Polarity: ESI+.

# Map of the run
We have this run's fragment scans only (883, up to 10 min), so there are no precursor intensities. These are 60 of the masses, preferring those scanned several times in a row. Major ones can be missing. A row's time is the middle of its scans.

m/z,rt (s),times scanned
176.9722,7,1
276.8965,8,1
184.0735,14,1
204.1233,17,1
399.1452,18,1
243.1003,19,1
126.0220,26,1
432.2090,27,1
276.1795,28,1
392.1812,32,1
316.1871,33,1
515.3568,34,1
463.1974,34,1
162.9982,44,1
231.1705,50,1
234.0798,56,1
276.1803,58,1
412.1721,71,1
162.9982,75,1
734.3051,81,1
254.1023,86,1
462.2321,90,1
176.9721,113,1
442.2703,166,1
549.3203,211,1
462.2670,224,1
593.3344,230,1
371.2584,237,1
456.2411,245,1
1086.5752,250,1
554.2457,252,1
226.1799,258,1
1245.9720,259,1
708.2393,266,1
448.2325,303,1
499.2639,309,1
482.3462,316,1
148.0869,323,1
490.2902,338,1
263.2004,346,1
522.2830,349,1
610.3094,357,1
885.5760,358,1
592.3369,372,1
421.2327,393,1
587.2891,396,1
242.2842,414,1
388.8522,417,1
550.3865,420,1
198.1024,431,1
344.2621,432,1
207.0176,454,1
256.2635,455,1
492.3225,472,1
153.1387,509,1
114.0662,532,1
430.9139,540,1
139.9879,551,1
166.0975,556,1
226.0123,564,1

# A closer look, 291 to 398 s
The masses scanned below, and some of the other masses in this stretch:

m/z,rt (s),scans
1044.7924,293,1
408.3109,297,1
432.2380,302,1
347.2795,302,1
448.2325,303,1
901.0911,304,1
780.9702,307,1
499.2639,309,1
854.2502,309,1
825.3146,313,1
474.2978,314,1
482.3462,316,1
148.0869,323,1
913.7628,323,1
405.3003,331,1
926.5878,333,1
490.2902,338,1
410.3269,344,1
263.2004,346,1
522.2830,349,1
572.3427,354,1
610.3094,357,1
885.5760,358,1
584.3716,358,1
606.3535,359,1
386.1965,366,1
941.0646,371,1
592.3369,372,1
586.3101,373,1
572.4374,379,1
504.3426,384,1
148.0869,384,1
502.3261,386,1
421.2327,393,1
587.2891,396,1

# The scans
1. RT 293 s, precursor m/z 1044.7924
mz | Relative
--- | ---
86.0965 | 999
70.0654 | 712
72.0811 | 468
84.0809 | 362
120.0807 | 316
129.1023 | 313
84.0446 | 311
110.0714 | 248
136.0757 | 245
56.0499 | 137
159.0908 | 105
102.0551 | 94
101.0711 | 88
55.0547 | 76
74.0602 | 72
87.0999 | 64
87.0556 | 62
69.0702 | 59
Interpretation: Low-mass fragments fit 136.0757 C8H10NO+, 129.1023 C6H13N2O+, 120.0807 C8H10N+, 110.0714 C5H8N3+, 102.0551 C4H8NO2+, 101.0711 C4H9N2O+, 87.0556 C3H7N2O+, 86.0965 C5H12N+, 84.0809 C5H10N+, 84.0446 C4H6NO+, 74.0602 C3H8NO+, 72.0811 C4H10N+, 70.0654 C4H8N+, 69.0702 C5H9+, 56.0499 C3H6N+, 55.0547 C4H7+.

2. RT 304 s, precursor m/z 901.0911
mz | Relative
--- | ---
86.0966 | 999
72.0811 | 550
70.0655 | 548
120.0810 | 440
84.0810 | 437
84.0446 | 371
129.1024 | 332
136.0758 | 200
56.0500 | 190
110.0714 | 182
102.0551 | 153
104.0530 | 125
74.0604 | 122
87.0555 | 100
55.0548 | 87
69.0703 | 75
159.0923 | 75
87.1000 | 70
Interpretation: Low-mass fragments fit 159.0923 C10H11N2+, 136.0758 C8H10NO+, 129.1024 C6H13N2O+, 120.0810 C8H10N+, 110.0714 C5H8N3+, 102.0551 C4H8NO2+, 87.0555 C3H7N2O+, 86.0966 C5H12N+, 84.0810 C5H10N+, 84.0446 C4H6NO+, 74.0604 C3H8NO+, 72.0811 C4H10N+, 70.0655 C4H8N+, 69.0703 C5H9+, 56.0500 C3H6N+, 55.0548 C4H7+.

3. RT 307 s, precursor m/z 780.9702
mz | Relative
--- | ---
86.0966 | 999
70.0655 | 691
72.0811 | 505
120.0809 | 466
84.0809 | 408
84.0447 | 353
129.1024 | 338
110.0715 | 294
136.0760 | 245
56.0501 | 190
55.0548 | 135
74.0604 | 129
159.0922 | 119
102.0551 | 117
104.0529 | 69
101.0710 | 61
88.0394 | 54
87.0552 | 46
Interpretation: Low-mass fragments fit 159.0922 C10H11N2+, 136.0760 C8H10NO+, 129.1024 C6H13N2O+, 120.0809 C8H10N+, 110.0715 C5H8N3+, 102.0551 C4H8NO2+, 101.0710 C4H9N2O+, 88.0394 C3H6NO2+, 86.0966 C5H12N+, 84.0809 C5H10N+, 84.0447 C4H6NO+, 74.0604 C3H8NO+, 72.0811 C4H10N+, 70.0655 C4H8N+, 56.0501 C3H6N+, 55.0548 C4H7+.

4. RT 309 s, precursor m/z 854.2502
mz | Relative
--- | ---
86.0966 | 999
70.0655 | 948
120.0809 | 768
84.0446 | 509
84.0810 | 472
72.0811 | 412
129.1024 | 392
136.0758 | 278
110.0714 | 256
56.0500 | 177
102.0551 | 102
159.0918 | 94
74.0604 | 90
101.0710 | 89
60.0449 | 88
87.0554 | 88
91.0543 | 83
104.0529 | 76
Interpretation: Low-mass fragments fit 159.0918 C10H11N2+, 136.0758 C8H10NO+, 129.1024 C6H13N2O+, 120.0809 C8H10N+, 110.0714 C5H8N3+, 102.0551 C4H8NO2+, 101.0710 C4H9N2O+, 91.0543 C7H7+, 87.0554 C3H7N2O+, 86.0966 C5H12N+, 84.0810 C5H10N+, 84.0446 C4H6NO+, 74.0604 C3H8NO+, 72.0811 C4H10N+, 70.0655 C4H8N+, 60.0449 C2H6NO+, 56.0500 C3H6N+.

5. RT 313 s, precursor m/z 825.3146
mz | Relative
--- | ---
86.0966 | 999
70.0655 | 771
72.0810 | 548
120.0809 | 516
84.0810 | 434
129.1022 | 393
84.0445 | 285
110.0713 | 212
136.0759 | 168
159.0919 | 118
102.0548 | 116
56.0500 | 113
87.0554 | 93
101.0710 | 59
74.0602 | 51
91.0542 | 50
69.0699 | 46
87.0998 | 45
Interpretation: Low-mass fragments fit 159.0919 C10H11N2+, 136.0759 C8H10NO+, 129.1022 C6H13N2O+, 120.0809 C8H10N+, 110.0713 C5H8N3+, 102.0548 C4H8NO2+, 101.0710 C4H9N2O+, 91.0542 C7H7+, 87.0554 C3H7N2O+, 86.0966 C5H12N+, 84.0810 C5H10N+, 84.0445 C4H6NO+, 74.0602 C3H8NO+, 72.0810 C4H10N+, 70.0655 C4H8N+, 56.0500 C3H6N+.

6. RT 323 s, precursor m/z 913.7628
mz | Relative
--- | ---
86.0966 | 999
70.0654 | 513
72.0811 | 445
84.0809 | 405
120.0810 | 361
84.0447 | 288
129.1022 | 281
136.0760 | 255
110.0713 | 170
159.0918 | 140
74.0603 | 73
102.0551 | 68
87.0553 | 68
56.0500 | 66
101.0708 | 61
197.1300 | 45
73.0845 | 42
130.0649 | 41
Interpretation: Low-mass fragments fit 159.0918 C10H11N2+, 136.0760 C8H10NO+, 129.1022 C6H13N2O+, 120.0810 C8H10N+, 110.0713 C5H8N3+, 102.0551 C4H8NO2+, 101.0708 C4H9N2O+, 87.0553 C3H7N2O+, 86.0966 C5H12N+, 84.0809 C5H10N+, 84.0447 C4H6NO+, 74.0603 C3H8NO+, 72.0811 C4H10N+, 70.0654 C4H8N+, 56.0500 C3H6N+.

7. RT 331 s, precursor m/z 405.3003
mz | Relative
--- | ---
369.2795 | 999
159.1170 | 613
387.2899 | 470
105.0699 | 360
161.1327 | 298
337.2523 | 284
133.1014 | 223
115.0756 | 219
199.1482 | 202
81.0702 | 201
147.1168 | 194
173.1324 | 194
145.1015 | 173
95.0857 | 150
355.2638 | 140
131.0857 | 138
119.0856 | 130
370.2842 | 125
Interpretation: Ion formula C25H41O4+; adduct and structure open. Likely class: Steroids and steroid derivatives.
Peak formulas, by exact mass: 81.0702 C6H9+; 95.0857 C7H11+; 105.0699 C8H9+; 115.0756 C6H11O2+; 119.0856 C9H11+; 131.0857 C10H11+; 133.1014 C10H13+; 145.1015 C11H13+; 147.1168 C11H15+; 159.1170 C12H15+; 161.1327 C12H17+; 173.1324 C13H17+; 199.1482 C15H19+; 337.2523 C24H33O+; 355.2638 C24H35O2+; 369.2795 C25H37O2+; 387.2899 C25H39O3+

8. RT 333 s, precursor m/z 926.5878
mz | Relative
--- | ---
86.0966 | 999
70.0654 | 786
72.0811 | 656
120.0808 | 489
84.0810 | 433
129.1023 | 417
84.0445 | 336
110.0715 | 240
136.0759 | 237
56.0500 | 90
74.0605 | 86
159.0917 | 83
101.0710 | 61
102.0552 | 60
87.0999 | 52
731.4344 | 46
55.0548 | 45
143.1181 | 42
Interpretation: Low-mass fragments fit 159.0917 C10H11N2+, 136.0759 C8H10NO+, 129.1023 C6H13N2O+, 120.0808 C8H10N+, 110.0715 C5H8N3+, 102.0552 C4H8NO2+, 101.0710 C4H9N2O+, 86.0966 C5H12N+, 84.0810 C5H10N+, 84.0445 C4H6NO+, 74.0605 C3H8NO+, 72.0811 C4H10N+, 70.0654 C4H8N+, 56.0500 C3H6N+.

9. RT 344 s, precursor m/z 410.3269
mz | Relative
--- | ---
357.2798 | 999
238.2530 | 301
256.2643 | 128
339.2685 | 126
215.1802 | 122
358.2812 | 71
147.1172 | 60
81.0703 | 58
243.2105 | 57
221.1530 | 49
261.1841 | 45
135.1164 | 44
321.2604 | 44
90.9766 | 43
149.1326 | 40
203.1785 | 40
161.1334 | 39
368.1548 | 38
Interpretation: Ion formula C24H44NO4+; adduct and structure open. Likely class: Steroids and steroid derivatives.
Peak formulas, by exact mass: 81.0703 C6H9+; 135.1164 C10H15+; 147.1172 C11H15+; 149.1326 C11H17+; 215.1802 C16H23+; 221.1530 C14H21O2+; 238.2530 C16H32N+; 256.2643 C16H34NO+; 339.2685 C24H35O+; 357.2798 C24H37O2+

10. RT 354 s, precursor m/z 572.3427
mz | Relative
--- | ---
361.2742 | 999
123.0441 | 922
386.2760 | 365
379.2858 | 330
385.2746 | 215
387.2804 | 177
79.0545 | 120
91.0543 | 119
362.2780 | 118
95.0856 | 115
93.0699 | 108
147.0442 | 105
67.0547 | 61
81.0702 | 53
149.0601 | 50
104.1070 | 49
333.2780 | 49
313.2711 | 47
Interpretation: Likely formula C29H46O10 ([M+NH4]+, ion C29H50NO10+).
Peak formulas, by exact mass: 67.0547 C5H7+; 79.0545 C6H7+; 81.0702 C6H9+; 91.0543 C7H7+; 93.0699 C7H9+; 95.0856 C7H11+; 123.0441 C7H7O2+; 147.0442 C9H7O2+; 149.0601 C9H9O2+; 333.2780 C22H37O2+; 361.2742 C23H37O3+; 379.2858 C23H39O4+

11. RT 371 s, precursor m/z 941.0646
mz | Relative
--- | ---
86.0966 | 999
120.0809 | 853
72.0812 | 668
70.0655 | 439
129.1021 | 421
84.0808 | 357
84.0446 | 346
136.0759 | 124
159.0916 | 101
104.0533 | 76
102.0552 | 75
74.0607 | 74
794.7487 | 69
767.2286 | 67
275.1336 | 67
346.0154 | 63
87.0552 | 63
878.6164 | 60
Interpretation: Low-mass fragments fit 159.0916 C10H11N2+, 136.0759 C8H10NO+, 120.0809 C8H10N+, 102.0552 C4H8NO2+, 87.0552 C3H7N2O+, 86.0966 C5H12N+, 84.0808 C5H10N+, 84.0446 C4H6NO+, 74.0607 C3H8NO+, 72.0812 C4H10N+, 70.0655 C4H8N+.

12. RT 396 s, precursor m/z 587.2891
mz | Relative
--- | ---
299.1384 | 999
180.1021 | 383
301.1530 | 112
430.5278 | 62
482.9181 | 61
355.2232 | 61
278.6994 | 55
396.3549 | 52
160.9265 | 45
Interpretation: Likely formula C33H38N4O6 ([M+H]+, ion C33H39N4O6+). Likely class: Tetrapyrroles and derivatives.
Candidates for C33H38N4O6 [M+H]+, with the chance of each: C=CC1=C(C)C(=Cc2[nH]c(Cc3[nH]c(CC4NC(=O)C(C)=C4C=C)c(C)c3CCC(=O)O)c(CCC(=O)O)c2C)NC1=O: 0.44; something else: 0.56
Peak formulas, by exact mass: 180.1021 C10H14NO2+; 299.1384 C17H19N2O3+; 301.1530 C14H23NO6+•; 355.2232 C18H31N2O5+

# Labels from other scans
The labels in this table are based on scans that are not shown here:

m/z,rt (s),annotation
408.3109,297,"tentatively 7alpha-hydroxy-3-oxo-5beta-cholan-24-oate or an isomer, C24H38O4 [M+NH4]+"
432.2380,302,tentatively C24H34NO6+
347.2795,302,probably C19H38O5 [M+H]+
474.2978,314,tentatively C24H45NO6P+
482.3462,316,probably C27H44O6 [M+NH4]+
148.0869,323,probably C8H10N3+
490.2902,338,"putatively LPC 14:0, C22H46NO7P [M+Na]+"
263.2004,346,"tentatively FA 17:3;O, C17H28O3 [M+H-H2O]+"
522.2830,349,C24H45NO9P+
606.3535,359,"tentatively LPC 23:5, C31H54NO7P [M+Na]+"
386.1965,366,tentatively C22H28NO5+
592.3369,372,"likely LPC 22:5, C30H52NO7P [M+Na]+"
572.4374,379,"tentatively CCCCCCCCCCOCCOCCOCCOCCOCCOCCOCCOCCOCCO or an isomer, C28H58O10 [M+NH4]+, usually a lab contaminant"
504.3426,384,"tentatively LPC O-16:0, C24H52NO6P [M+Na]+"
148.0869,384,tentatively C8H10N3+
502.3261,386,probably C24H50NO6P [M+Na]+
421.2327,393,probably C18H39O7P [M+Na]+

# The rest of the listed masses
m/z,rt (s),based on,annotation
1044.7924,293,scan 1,not assigned
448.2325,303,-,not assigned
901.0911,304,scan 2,not assigned
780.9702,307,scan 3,not assigned
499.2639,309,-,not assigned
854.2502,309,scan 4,not assigned
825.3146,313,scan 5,not assigned
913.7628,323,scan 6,not assigned
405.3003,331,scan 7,C25H41O4+
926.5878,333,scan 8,not assigned
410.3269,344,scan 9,C24H44NO4+
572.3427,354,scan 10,probably C29H46O10 [M+NH4]+
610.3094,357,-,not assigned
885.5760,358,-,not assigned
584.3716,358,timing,probably [M+H]+ of the molecule that gives 606.3535 (tentatively LPC 23:5)
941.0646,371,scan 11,not assigned
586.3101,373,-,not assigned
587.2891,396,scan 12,probably C33H38N4O6 [M+H]+

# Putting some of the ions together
- At 359 s, 2 masses probably come from one molecule, tentatively LPC 23:5 (C31H54NO7P): 606.3535 [M+Na]+ and 584.3716 [M+H]+.